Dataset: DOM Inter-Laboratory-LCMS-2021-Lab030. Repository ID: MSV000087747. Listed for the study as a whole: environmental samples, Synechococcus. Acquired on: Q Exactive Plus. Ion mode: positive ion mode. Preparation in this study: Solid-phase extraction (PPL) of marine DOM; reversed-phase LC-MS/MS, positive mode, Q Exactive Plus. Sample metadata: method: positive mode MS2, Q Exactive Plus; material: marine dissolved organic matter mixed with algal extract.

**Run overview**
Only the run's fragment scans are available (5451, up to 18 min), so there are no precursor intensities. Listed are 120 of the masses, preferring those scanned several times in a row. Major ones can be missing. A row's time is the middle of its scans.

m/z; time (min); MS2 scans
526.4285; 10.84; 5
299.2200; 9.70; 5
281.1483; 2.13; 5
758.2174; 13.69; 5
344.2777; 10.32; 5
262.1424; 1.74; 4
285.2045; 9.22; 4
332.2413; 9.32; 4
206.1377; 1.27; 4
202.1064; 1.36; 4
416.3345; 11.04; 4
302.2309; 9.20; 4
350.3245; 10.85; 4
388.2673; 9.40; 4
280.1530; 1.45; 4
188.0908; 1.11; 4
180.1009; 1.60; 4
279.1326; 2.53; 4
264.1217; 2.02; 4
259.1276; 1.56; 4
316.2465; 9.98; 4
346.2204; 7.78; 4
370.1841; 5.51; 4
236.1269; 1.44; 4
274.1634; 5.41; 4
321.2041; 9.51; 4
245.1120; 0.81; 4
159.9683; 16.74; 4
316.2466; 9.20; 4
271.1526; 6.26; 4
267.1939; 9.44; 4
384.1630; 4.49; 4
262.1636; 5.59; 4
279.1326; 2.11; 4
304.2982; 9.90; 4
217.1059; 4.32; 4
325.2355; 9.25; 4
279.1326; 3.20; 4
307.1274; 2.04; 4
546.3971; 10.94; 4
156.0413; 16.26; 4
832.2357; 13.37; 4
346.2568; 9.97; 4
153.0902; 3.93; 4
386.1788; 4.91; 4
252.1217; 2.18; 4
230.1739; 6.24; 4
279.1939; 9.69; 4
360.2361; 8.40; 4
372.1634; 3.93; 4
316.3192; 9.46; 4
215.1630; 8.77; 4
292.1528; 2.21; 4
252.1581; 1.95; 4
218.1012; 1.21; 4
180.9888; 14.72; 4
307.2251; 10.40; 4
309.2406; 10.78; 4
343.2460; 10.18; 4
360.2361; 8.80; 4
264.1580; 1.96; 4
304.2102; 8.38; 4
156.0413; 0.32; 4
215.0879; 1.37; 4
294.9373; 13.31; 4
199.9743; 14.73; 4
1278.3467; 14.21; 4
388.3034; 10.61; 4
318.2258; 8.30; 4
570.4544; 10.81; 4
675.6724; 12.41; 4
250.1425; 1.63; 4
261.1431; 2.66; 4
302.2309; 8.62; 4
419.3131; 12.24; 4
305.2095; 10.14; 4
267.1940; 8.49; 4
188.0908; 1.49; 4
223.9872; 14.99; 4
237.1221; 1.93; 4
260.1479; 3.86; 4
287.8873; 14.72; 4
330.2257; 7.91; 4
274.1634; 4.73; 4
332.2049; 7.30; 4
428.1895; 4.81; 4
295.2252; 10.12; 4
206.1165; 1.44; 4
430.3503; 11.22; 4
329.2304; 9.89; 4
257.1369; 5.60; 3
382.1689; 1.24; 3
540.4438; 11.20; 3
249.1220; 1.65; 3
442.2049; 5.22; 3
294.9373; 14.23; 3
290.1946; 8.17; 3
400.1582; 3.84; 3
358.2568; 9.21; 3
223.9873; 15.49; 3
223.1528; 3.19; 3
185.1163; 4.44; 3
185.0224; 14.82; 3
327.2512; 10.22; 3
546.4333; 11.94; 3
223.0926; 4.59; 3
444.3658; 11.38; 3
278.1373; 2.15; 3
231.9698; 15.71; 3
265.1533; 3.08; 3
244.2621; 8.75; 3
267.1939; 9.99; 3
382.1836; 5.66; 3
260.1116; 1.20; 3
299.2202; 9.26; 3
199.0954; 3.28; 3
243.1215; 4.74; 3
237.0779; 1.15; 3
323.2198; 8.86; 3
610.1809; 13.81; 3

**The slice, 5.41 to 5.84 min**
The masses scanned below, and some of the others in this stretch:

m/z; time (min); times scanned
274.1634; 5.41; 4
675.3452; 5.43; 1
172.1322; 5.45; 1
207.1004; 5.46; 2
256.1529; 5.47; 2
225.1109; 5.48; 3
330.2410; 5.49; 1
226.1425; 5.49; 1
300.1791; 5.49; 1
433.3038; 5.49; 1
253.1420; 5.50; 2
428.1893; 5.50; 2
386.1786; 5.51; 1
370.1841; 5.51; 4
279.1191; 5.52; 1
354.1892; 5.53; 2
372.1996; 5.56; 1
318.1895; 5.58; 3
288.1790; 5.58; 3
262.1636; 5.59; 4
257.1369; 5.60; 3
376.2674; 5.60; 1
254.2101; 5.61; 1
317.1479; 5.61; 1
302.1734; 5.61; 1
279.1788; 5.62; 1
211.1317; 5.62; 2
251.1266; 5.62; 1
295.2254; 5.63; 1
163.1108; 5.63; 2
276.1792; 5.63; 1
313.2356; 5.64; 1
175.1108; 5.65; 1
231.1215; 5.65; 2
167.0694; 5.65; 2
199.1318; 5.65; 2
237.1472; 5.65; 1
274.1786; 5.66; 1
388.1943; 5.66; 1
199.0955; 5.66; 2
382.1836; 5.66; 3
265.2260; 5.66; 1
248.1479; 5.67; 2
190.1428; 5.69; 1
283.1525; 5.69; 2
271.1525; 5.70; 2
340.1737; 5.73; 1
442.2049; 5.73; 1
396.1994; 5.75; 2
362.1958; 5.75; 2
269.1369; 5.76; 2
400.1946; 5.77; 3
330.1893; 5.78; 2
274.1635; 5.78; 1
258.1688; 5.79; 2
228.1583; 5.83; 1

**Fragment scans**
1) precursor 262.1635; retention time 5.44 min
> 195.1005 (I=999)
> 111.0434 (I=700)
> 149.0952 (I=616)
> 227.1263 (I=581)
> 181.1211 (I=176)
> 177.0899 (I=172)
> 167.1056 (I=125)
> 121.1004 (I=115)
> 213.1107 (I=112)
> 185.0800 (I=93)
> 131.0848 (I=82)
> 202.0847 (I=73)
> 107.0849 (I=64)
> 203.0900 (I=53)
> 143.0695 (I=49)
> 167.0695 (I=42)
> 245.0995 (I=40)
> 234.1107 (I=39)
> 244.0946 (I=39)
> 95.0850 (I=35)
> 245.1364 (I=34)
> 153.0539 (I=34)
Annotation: Likely formula C12H20O5 ([M+NH4]+, ion C12H24NO5+). (p = 0.99).
Annotated peaks: 107.0849 C8H11+ | 111.0434 C6H7O2+ | 131.0848 C10H11+ | 143.0695 C7H11O3+ | 149.0952 C10H13O+ | 167.0695 C9H11O3+ | 167.1056 C10H15O2+ | 177.0899 C11H13O2+ | 181.1211 C11H17O2+ | 185.0800 C9H13O4+ | 195.1005 C11H15O3+ | 203.0900 C9H15O5+ loss of C3H9N | 213.1107 C11H17O4+ | 227.1263 C12H19O4+ loss of H2O + NH3

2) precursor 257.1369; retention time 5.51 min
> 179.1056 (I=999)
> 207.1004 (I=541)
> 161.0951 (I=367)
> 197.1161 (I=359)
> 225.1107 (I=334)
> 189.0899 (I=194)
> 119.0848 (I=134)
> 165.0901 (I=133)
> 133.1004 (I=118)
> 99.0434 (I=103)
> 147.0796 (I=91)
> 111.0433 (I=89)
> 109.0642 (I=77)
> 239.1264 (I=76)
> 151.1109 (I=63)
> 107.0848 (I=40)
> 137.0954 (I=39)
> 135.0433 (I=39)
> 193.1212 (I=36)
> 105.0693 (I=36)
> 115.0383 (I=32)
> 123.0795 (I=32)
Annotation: Likely formula C13H20O5 ([M+H]+, ion C13H21O5+). (p = 0.88).
Annotated peaks: 99.0434 C5H7O2+ | 107.0848 C8H11+ | 109.0642 C7H9O+ | 111.0433 C6H7O2+ | 119.0848 C9H11+ | 133.1004 C10H13+ | 147.0796 C10H11O+ | 151.1109 C10H15O+ | 161.0951 C11H13O+ | 165.0901 C10H13O2+ loss of C3H8O3 | 179.1056 C11H15O2+ loss of C2H6O3 | 189.0899 C12H13O2+ | 197.1161 C11H17O3+ loss of C2H4O2 | 207.1004 C12H15O3+ | 225.1107 C12H17O4+ loss of CH4O | 239.1264 C13H19O4+ loss of H2O

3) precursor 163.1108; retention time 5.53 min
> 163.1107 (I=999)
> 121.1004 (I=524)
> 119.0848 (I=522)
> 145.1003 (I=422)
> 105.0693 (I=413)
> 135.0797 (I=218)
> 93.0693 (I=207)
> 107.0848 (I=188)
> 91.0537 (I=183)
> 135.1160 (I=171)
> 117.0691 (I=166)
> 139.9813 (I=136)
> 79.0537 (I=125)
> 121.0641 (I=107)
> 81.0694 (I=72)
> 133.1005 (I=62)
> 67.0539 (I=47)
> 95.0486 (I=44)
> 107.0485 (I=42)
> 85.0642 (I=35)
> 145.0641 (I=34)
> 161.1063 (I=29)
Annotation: The ion is C11H15O+. May be an in-source fragment. (p = 1.00).
Annotated peaks: 67.0539 C5H7+ loss of C6H8O | 79.0537 C6H7+ loss of C5H8O | 81.0694 C6H9+ loss of C5H6O | 85.0642 C5H9O+ loss of C6H6 | 91.0537 C7H7+ loss of C4H8O | 93.0693 C7H9+ loss of C4H6O | 95.0486 C6H7O+ loss of C5H8 | 105.0693 C8H9+ loss of C3H6O | 107.0485 C7H7O+ loss of C4H8 | 107.0848 C8H11+ loss of C3H4O | 117.0691 C9H9+ loss of C2H6O | 119.0848 C9H11+ loss of C2H4O | 121.0641 C8H9O+ loss of C3H6 | 133.1005 C10H13+ loss of CH2O | 135.0797 C9H11O+ loss of C2H4 | 135.1160 C10H15+ loss of CO | 145.1003 C11H13+ loss of H2O

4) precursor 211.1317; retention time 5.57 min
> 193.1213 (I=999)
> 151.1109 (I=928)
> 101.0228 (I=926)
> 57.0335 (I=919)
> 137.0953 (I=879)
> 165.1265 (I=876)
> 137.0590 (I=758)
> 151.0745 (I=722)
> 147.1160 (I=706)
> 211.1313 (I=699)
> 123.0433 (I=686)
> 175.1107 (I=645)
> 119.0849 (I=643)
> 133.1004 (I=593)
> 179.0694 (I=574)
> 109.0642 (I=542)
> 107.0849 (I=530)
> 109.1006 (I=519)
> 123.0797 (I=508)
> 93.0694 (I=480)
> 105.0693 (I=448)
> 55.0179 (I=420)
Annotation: The ion is C12H19O3+. (p = 0.99).
Annotated peaks: 55.0179 C3H3O+ | 57.0335 C3H5O+ | 93.0694 C7H9+ | 101.0228 C4H5O3+ | 105.0693 C8H9+ | 107.0849 C8H11+ | 109.0642 C7H9O+ | 109.1006 C8H13+ | 119.0849 C9H11+ loss of C3H8O3 | 123.0433 C7H7O2+ loss of C5H12O | 123.0797 C8H11O+ loss of C4H8O2 | 133.1004 C10H13+ loss of C2H6O3 | 137.0590 C8H9O2+ loss of C4H10O | 137.0953 C9H13O+ loss of C3H6O2 | 147.1160 C11H15+ loss of CH2O2 + H2O | 151.0745 C9H11O2+ loss of C3H8O | 151.1109 C10H15O+ loss of C2H4O2 | 165.1265 C11H17O+ loss of CH2O2 | 175.1107 C12H15O+ loss of 2 H2O | 193.1213 C12H17O2+ loss of H2O | 211.1313 C12H19O3+ (precursor)

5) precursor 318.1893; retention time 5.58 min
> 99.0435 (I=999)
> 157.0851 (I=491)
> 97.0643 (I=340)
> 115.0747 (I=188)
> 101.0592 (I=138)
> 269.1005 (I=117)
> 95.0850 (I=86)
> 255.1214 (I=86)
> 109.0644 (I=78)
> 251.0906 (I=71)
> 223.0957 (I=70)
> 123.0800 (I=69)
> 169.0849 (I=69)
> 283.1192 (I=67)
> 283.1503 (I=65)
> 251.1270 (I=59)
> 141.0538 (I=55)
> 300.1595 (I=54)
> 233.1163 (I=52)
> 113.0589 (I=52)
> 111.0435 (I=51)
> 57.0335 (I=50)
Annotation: Likely formula C15H24O6 ([M+NH4]+, ion C15H28NO6+). (p = 0.89).
Annotated peaks: 57.0335 C3H5O+ | 95.0850 C7H11+ | 97.0643 C6H9O+ | 99.0435 C5H7O2+ | 101.0592 C5H9O2+ | 109.0644 C7H9O+ | 111.0435 C6H7O2+ | 113.0589 C6H9O2+ | 115.0747 C6H11O2+ | 123.0800 C8H11O+ | 141.0538 C7H9O3+ | 157.0851 C8H13O3+ | 169.0849 C9H13O3+ | 223.0957 C12H15O4+ | 233.1163 C14H17O3+ | 251.1270 C14H19O4+ | 255.1214 C13H19O5+

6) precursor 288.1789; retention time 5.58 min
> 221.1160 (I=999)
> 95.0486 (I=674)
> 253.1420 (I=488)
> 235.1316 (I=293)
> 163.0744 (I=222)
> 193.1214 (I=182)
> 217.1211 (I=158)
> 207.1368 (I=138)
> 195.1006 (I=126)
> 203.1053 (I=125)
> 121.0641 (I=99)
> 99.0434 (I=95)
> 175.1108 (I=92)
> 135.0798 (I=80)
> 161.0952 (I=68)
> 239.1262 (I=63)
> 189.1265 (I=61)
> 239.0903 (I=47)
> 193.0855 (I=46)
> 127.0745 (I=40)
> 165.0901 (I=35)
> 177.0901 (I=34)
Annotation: The ion is C14H26NO5+. (p = 1.00).
Annotated peaks: 95.0486 C6H7O+ | 99.0434 C5H7O2+ | 121.0641 C8H9O+ | 127.0745 C7H11O2+ | 135.0798 C9H11O+ | 161.0952 C11H13O+ | 175.1108 C12H15O+ | 189.1265 C13H17O+ | 193.0855 C11H13O3+ | 193.1214 C12H17O2+ | 195.1006 C11H15O3+ | 203.1053 C13H15O2+ | 207.1368 C13H19O2+ | 217.1211 C14H17O2+ | 221.1160 C13H17O3+ | 235.1316 C14H19O3+ loss of 2 H2O + NH3 | 239.1262 C13H19O4+ | 253.1420 C14H21O4+ loss of H2O + NH3

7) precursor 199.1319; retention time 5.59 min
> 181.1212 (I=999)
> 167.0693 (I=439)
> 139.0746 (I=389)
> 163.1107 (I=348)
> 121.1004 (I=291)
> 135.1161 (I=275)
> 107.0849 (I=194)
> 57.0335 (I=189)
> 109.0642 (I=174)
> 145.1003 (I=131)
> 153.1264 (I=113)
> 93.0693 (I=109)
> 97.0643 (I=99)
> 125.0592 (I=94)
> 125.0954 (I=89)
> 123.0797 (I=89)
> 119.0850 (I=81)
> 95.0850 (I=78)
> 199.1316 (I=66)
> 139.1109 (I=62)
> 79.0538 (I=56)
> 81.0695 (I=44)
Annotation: The ion is C11H19O3+. (p = 1.00).
Annotated peaks: 57.0335 C3H5O+ | 79.0538 C6H7+ | 81.0695 C6H9+ | 93.0693 C7H9+ | 95.0850 C7H11+ | 97.0643 C6H9O+ | 107.0849 C8H11+ loss of C3H8O3 | 109.0642 C7H9O+ loss of C4H10O2 | 119.0850 C9H11+ | 123.0797 C8H11O+ loss of C3H8O2 | 125.0592 C7H9O2+ loss of C4H10O | 125.0954 C8H13O+ loss of C3H6O2 | 135.1161 C10H15+ loss of CH2O2 + H2O | 139.0746 C8H11O2+ loss of C3H8O | 139.1109 C9H15O+ loss of C2H4O2 | 145.1003 C11H13+ loss of 3 H2O | 153.1264 C10H17O+ loss of CH2O2 | 163.1107 C11H15O+ loss of 2 H2O | 181.1212 C11H17O2+ loss of H2O | 199.1316 C11H19O3+ (precursor)

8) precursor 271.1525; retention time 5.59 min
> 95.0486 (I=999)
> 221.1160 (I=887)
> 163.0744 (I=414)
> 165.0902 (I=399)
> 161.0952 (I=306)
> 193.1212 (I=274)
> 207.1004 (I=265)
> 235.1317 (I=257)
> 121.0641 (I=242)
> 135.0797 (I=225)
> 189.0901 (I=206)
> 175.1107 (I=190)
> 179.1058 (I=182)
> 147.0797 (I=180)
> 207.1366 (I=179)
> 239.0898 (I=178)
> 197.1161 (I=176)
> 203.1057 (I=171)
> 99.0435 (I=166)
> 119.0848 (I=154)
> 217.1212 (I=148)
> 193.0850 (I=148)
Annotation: The ion is C14H23O5+. (p = 1.00).
Annotated peaks: 95.0486 C6H7O+ | 99.0435 C5H7O2+ | 119.0848 C9H11+ | 121.0641 C8H9O+ | 135.0797 C9H11O+ | 147.0797 C10H11O+ | 161.0952 C11H13O+ | 165.0902 C10H13O2+ | 175.1107 C12H15O+ | 179.1058 C11H15O2+ loss of C3H8O3 | 189.0901 C12H13O2+ | 193.0850 C11H13O3+ | 193.1212 C12H17O2+ loss of C2H6O3 | 197.1161 C11H17O3+ loss of C3H6O2 | 203.1057 C13H15O2+ | 207.1004 C12H15O3+ | 207.1366 C13H19O2+ loss of CH2O2 + H2O | 217.1212 C14H17O2+ loss of 3 H2O | 221.1160 C13H17O3+ | 235.1317 C14H19O3+ loss of 2 H2O

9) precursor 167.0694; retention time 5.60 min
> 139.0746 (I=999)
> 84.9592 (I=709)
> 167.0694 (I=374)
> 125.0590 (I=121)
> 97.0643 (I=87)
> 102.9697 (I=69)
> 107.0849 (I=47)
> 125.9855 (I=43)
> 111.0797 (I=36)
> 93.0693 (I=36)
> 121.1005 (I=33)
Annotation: Ion formula probably C9H11O3+. (p = 0.59).
Possible structures for C9H10O3 [M+H]+ (probability): 3,5-Dimethoxybenzaldehyde, COc1cc(C=O)cc(OC)c1: 28% | other: 72%
Annotated peaks: 97.0643 C6H9O+ loss of C3H2O2 | 125.0590 C7H9O2+ loss of C2H2O | 139.0746 C8H11O2+ loss of CO | 167.0694 C9H11O3+ (precursor)

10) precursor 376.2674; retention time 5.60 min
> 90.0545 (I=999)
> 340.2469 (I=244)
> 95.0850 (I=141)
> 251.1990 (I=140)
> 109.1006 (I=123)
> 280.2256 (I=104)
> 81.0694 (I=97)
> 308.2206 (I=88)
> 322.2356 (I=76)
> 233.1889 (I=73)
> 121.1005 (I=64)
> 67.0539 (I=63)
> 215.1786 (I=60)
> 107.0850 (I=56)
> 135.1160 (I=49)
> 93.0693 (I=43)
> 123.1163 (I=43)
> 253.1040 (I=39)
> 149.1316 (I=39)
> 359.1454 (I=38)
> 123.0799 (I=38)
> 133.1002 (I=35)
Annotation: Likely formula C19H37NO6 ([M+H]+, ion C19H38NO6+). (p = 0.98). Likely class: Carboxylic acids and derivatives.
Annotated peaks: 67.0539 C5H7+ | 81.0694 C6H9+ | 90.0545 C3H8NO2+ | 93.0693 C7H9+ | 95.0850 C7H11+ | 107.0850 C8H11+ | 109.1006 C8H13+ | 123.1163 C9H15+ | 135.1160 C10H15+ | 215.1786 C16H23+ | 233.1889 C16H25O+ | 251.1990 C16H27O2+ | 280.2256 C17H30NO2+ | 308.2206 C18H30NO3+ | 322.2356 C19H32NO3+ loss of 3 H2O | 340.2469 C19H34NO4+ loss of 2 H2O

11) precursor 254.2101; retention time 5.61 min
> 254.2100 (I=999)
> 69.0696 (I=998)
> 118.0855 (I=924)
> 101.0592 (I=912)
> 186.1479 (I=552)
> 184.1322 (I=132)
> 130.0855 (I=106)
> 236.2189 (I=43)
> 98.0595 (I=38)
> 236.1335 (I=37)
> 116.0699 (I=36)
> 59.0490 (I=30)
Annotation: The ion is C15H28NO2+. (p = 1.00).
Annotated peaks: 69.0696 C5H9+ | 101.0592 C5H9O2+ | 118.0855 C5H12NO2+ | 130.0855 C6H12NO2+ | 184.1322 C10H18NO2+ loss of C5H10 | 186.1479 C10H20NO2+ loss of C5H8 | 254.2100 C15H28NO2+ (precursor)

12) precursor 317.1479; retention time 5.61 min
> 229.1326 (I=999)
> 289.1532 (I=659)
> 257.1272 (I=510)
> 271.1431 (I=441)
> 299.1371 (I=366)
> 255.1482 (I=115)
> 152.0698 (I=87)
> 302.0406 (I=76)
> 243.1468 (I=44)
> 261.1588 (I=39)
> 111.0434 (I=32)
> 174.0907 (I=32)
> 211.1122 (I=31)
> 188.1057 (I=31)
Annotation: The ion is C17H21N2O4+. (p = 0.99).
Annotated peaks: 152.0698 C8H10NO2+ | 229.1326 C14H17N2O+ loss of C3H4O3 | 243.1468 C15H19N2O+ loss of C2H2O3 | 255.1482 C16H19N2O+ loss of CH2O3 | 257.1272 C15H17N2O2+ loss of C2H4O2 | 271.1431 C16H19N2O2+ loss of CH2O2 | 289.1532 C16H21N2O3+ loss of CO | 299.1371 C17H19N2O3+ loss of H2O

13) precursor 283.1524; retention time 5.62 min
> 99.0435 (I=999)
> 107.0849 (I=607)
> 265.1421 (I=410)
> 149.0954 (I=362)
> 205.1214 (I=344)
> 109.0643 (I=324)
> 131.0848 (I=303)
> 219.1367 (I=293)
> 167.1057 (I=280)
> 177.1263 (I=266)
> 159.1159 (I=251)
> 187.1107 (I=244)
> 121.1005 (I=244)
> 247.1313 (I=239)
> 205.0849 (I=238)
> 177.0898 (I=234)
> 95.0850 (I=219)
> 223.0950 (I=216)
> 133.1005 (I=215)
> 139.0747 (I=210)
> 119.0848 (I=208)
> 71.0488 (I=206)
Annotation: The ion is C15H23O5+. (p = 1.00).
Annotated peaks: 71.0488 C4H7O+ | 95.0850 C7H11+ | 99.0435 C5H7O2+ | 107.0849 C8H11+ | 109.0643 C7H9O+ | 119.0848 C9H11+ | 131.0848 C10H11+ | 133.1005 C10H13+ | 139.0747 C8H11O2+ | 149.0954 C10H13O+ | 159.1159 C12H15+ | 167.1057 C10H15O2+ | 177.0898 C11H13O2+ | 177.1263 C12H17O+ | 187.1107 C13H15O+ | 205.0849 C12H13O3+ | 205.1214 C13H17O2+ loss of C2H6O3 | 219.1367 C14H19O2+ loss of CH2O2 + H2O | 223.0950 C12H15O4+ loss of C3H8O | 247.1313 C15H19O3+ loss of 2 H2O | 265.1421 C15H21O4+ loss of H2O

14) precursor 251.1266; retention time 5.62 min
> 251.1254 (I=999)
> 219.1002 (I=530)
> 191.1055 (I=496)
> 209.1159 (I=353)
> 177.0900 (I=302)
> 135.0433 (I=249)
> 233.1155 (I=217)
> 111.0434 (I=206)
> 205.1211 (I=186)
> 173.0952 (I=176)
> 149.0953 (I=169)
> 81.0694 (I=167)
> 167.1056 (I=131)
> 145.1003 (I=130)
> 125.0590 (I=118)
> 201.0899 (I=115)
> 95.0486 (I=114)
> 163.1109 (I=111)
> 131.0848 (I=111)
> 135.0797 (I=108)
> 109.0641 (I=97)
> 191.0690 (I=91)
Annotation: The ion is C14H19O4+. (p = 1.00).
Annotated peaks: 81.0694 C6H9+ | 95.0486 C6H7O+ | 109.0641 C7H9O+ | 111.0434 C6H7O2+ | 125.0590 C7H9O2+ | 131.0848 C10H11+ | 135.0433 C8H7O2+ | 135.0797 C9H11O+ | 145.1003 C11H13+ | 149.0953 C10H13O+ | 163.1109 C11H15O+ loss of C3H4O3 | 167.1056 C10H15O2+ loss of C4H4O2 | 173.0952 C12H13O+ loss of C2H6O3 | 177.0900 C11H13O2+ loss of C3H6O2 | 191.0690 C11H11O3+ loss of C3H8O | 191.1055 C12H15O2+ loss of C2H4O2 | 201.0899 C13H13O2+ | 205.1211 C13H17O2+ loss of CH2O2 | 209.1159 C12H17O3+ loss of C2H2O | 219.1002 C13H15O3+ loss of CH4O | 233.1155 C14H17O3+ loss of H2O | 251.1254 C14H19O4+ (precursor)

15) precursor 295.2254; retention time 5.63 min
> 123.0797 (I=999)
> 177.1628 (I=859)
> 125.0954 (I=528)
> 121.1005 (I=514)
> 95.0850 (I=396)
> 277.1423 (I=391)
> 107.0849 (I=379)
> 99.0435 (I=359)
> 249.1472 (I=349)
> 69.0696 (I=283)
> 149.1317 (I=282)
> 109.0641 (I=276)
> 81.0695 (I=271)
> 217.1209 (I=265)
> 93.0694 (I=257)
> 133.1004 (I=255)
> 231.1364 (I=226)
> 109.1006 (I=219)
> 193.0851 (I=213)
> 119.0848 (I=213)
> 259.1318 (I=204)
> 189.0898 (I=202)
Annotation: Likely formula C18H30O3 ([M+H]+, ion C18H31O3+). (p = 0.78).
Annotated peaks: 69.0696 C5H9+ | 81.0695 C6H9+ | 93.0694 C7H9+ | 95.0850 C7H11+ | 99.0435 C5H7O2+ | 107.0849 C8H11+ | 109.0641 C7H9O+ | 109.1006 C8H13+ | 119.0848 C9H11+ | 123.0797 C8H11O+ | 125.0954 C8H13O+ | 133.1004 C10H13+ | 149.1317 C11H17+ | 177.1628 C13H21+

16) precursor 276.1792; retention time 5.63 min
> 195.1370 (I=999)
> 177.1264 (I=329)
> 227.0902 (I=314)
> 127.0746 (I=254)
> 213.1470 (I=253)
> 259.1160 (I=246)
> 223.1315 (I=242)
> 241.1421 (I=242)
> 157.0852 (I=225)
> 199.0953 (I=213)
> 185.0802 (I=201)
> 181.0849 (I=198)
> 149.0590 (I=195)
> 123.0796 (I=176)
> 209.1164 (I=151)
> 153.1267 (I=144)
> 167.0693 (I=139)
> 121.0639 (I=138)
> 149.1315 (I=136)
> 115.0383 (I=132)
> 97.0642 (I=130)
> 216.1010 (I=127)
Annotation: Likely formula C13H22O5 ([M+NH4]+, ion C13H26NO5+). (p = 0.86).
Annotated peaks: 97.0642 C6H9O+ | 115.0383 C5H7O3+ | 121.0639 C8H9O+ | 123.0796 C8H11O+ | 127.0746 C7H11O2+ | 149.0590 C9H9O2+ | 149.1315 C11H17+ | 153.1267 C10H17O+ | 157.0852 C8H13O3+ | 177.1264 C12H17O+ | 181.0849 C10H13O3+ | 195.1370 C12H19O2+ | 199.0953 C10H15O4+ | 209.1164 C12H17O3+ | 213.1470 C12H21O3+ loss of CH5NO2 | 223.1315 C13H19O3+ loss of 2 H2O + NH3 | 241.1421 C13H21O4+ loss of H2O + NH3

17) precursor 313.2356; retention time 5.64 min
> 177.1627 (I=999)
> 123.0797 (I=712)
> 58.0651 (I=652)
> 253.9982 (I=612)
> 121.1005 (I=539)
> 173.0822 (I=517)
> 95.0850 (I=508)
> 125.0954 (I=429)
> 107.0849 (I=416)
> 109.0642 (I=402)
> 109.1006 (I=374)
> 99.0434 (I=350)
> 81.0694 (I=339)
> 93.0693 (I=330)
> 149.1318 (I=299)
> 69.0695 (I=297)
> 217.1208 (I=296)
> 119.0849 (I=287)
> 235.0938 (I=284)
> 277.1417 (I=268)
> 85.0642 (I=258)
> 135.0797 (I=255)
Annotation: Likely formula C18H32O4 ([M+H]+, ion C18H33O4+). (p = 0.92).
Annotated peaks: 69.0695 C5H9+ | 81.0694 C6H9+ | 85.0642 C5H9O+ | 93.0693 C7H9+ | 95.0850 C7H11+ | 99.0434 C5H7O2+ | 107.0849 C8H11+ | 109.0642 C7H9O+ | 109.1006 C8H13+ | 119.0849 C9H11+ | 123.0797 C8H11O+ | 125.0954 C8H13O+ | 135.0797 C9H11O+ | 149.1318 C11H17+ | 177.1627 C13H21+

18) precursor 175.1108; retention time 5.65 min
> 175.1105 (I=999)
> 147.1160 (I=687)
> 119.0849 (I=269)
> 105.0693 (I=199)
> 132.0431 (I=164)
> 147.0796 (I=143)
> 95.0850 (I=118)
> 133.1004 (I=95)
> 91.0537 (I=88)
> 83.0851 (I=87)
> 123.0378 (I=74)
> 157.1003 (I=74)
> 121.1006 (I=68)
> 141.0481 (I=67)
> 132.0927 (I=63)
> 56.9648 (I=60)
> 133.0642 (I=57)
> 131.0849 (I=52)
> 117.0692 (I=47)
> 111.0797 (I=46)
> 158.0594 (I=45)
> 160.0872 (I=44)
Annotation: The ion is C12H15O+. (p = 1.00).
Annotated peaks: 83.0851 C6H11+ loss of C6H4O | 91.0537 C7H7+ loss of C5H8O | 95.0850 C7H11+ loss of C5H4O | 105.0693 C8H9+ loss of C4H6O | 111.0797 C7H11O+ loss of C5H4 | 117.0692 C9H9+ loss of C3H6O | 119.0849 C9H11+ loss of C3H4O | 131.0849 C10H11+ loss of C2H4O | 133.0642 C9H9O+ loss of C3H6 | 133.1004 C10H13+ loss of C2H2O | 147.0796 C10H11O+ loss of C2H4 | 147.1160 C11H15+ loss of CO | 157.1003 C12H13+ loss of H2O | 175.1105 C12H15O+ (precursor)

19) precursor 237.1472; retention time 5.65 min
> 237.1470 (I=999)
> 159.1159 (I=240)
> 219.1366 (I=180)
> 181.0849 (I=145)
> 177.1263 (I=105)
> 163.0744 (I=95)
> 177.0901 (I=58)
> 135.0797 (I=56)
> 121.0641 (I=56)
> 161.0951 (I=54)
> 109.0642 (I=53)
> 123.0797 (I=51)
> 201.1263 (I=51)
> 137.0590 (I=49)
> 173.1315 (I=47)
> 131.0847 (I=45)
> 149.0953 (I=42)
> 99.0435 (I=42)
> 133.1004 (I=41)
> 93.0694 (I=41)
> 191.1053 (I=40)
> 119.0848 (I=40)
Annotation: The ion is C14H21O3+. (p = 1.00).
Annotated peaks: 93.0694 C7H9+ | 99.0435 C5H7O2+ | 109.0642 C7H9O+ | 119.0848 C9H11+ | 121.0641 C8H9O+ | 123.0797 C8H11O+ | 131.0847 C10H11+ | 133.1004 C10H13+ | 135.0797 C9H11O+ | 137.0590 C8H9O2+ | 149.0953 C10H13O+ loss of C4H8O2 | 159.1159 C12H15+ loss of C2H6O3 | 161.0951 C11H13O+ loss of C3H8O2 | 163.0744 C10H11O2+ loss of C4H10O | 173.1315 C13H17+ loss of CH2O2 + H2O | 177.0901 C11H13O2+ loss of C3H8O | 177.1263 C12H17O+ loss of C2H4O2 | 181.0849 C10H13O3+ loss of C4H8 | 191.1053 C12H15O2+ loss of C2H6O | 201.1263 C14H17O+ loss of 2 H2O | 219.1366 C14H19O2+ loss of H2O | 237.1470 C14H21O3+ (precursor)

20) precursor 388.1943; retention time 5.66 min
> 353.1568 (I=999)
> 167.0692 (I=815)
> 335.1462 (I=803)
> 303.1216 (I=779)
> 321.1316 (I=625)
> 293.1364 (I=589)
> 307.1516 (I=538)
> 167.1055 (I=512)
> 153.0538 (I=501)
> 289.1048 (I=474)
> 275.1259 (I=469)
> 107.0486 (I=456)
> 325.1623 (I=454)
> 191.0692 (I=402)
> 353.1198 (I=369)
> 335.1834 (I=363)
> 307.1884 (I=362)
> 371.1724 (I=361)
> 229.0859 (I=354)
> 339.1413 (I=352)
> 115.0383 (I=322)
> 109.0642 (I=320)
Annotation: Likely formula C18H26O8 ([M+NH4]+, ion C18H30NO8+). (p = 0.98).
Annotated peaks: 107.0486 C7H7O+ | 109.0642 C7H9O+ | 115.0383 C5H7O3+ | 153.0538 C8H9O3+ | 167.0692 C9H11O3+ | 167.1055 C10H15O2+ | 191.0692 C11H11O3+ | 275.1259 C16H19O4+ | 289.1048 C16H17O5+ | 293.1364 C16H21O5+ | 303.1216 C17H19O5+ | 307.1516 C17H23O5+ | 321.1316 C17H21O6+ | 325.1623 C17H25O6+ loss of CH5NO2 | 335.1462 C18H23O6+ loss of 2 H2O + NH3 | 339.1413 C17H23O7+ | 353.1568 C18H25O7+ loss of H2O + NH3

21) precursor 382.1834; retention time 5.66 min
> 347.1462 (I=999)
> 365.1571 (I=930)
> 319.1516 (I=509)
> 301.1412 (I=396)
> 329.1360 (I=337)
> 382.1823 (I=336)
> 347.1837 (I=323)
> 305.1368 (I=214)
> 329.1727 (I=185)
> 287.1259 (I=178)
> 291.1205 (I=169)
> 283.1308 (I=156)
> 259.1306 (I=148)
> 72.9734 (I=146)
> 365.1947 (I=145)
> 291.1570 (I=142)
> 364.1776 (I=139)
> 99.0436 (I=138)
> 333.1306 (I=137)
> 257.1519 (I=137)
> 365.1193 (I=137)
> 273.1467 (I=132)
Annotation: Likely formula C19H24O7 ([M+NH4]+, ion C19H28NO7+). (p = 0.91).
Annotated peaks: 99.0436 C5H7O2+ | 257.1519 C17H21O2+ | 259.1306 C16H19O3+ | 273.1467 C17H21O3+ | 283.1308 C18H19O3+ | 287.1259 C17H19O4+ | 291.1205 C16H19O5+ loss of C3H9NO2 | 291.1570 C17H23O4+ loss of C2H5NO3 | 301.1412 C18H21O4+ | 305.1368 C17H21O5+ loss of C2H7NO2 | 319.1516 C18H23O5+ loss of CH5NO2 | 329.1360 C19H21O5+ loss of 2 H2O + NH3 | 333.1306 C18H21O6+ | 347.1462 C19H23O6+ loss of H2O + NH3 | 365.1571 C19H25O7+ loss of NH3 | 382.1823 C19H28NO7+ (precursor)

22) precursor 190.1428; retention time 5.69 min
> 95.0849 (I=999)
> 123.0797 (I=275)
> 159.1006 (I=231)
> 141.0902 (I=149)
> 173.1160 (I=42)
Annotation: The ion is C9H20NO3+. (p = 1.00).
Annotated peaks: 95.0849 C7H11+ | 123.0797 C8H11O+ | 141.0902 C8H13O2+ | 159.1006 C8H15O3+ loss of CH5N | 173.1160 C9H17O3+ loss of NH3

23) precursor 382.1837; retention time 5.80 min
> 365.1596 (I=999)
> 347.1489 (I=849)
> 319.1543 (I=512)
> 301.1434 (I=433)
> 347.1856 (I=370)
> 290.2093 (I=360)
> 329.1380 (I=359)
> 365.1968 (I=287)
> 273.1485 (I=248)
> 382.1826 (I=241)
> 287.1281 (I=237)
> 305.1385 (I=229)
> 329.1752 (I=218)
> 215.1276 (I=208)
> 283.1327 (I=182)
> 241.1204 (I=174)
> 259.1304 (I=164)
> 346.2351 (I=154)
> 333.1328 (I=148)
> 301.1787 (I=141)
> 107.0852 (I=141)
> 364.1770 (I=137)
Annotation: The ion is C19H28NO7+. A better scan would help confirm this.

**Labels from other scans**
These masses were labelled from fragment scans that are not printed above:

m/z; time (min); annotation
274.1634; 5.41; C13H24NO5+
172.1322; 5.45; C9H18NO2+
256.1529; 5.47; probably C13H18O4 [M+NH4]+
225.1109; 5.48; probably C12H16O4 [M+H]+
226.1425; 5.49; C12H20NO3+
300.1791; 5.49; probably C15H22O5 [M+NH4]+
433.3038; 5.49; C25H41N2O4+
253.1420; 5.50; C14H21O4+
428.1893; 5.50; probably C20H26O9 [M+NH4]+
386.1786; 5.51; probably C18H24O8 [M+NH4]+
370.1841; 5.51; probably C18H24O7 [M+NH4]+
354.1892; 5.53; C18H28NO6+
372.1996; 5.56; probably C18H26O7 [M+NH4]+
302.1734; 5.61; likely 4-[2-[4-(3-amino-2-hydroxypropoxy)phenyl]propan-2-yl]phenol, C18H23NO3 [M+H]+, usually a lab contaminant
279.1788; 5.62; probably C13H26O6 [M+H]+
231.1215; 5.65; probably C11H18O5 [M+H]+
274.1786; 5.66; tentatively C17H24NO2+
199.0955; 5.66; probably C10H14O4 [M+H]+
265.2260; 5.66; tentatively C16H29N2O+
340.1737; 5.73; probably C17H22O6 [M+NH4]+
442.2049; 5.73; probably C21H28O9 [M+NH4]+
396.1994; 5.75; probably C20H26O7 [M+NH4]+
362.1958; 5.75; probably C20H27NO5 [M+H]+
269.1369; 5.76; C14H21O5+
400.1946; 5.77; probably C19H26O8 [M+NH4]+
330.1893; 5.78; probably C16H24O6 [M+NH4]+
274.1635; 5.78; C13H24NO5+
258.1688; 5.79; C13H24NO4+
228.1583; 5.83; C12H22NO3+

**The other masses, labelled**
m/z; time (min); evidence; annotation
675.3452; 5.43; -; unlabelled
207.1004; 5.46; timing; probably [M+H-H2O]+ of the molecule that gives 225.1109 (C12H16O4)
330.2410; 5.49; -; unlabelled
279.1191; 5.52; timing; probably [M+Na]+ of the molecule that gives 257.1369 (C13H20O5)
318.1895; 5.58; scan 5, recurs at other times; probably C15H24O6 [M+NH4]+ (perhaps background, or a peak's tail)
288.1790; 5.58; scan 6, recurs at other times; C14H26NO5+ (perhaps background, or a peak's tail)
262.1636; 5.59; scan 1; probably C12H20O5 [M+NH4]+
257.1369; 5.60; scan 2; probably C13H20O5 [M+H]+
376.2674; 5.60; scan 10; probably C19H37NO6 [M+H]+
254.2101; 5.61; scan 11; C15H28NO2+
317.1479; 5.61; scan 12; C17H21N2O4+
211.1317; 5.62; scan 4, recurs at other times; C12H19O3+ (perhaps background, or a peak's tail)
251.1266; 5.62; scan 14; C14H19O4+
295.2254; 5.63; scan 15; probably C18H30O3 [M+H]+
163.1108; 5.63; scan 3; C11H15O+
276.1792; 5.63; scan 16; probably C13H22O5 [M+NH4]+
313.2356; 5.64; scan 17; probably C18H32O4 [M+H]+
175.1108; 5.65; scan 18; C12H15O+
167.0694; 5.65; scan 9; tentatively C9H11O3+
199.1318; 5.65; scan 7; C11H19O3+
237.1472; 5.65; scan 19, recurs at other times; C14H21O3+ (perhaps background, or a peak's tail)
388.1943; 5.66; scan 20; probably C18H26O8 [M+NH4]+
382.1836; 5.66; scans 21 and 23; probably C19H24O7 [M+NH4]+
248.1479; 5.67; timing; probably [M+NH4]+ of the molecule that gives 231.1215 (C11H18O5)
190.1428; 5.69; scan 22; C9H20NO3+
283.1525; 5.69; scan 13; C15H23O5+
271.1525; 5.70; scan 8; C14H23O5+

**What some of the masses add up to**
- At 5.48 min, 2 masses probably come from one molecule, C12H16O4: 225.1109 [M+H]+ and 207.1004 [M+H-H2O]+.
- At 5.60 min, 2 masses probably come from one molecule, C13H20O5: 257.1369 [M+H]+ and 279.1191 [M+Na]+.
- At 5.65 min, 2 masses probably come from one molecule, C11H18O5: 231.1215 [M+H]+ and 248.1479 [M+NH4]+.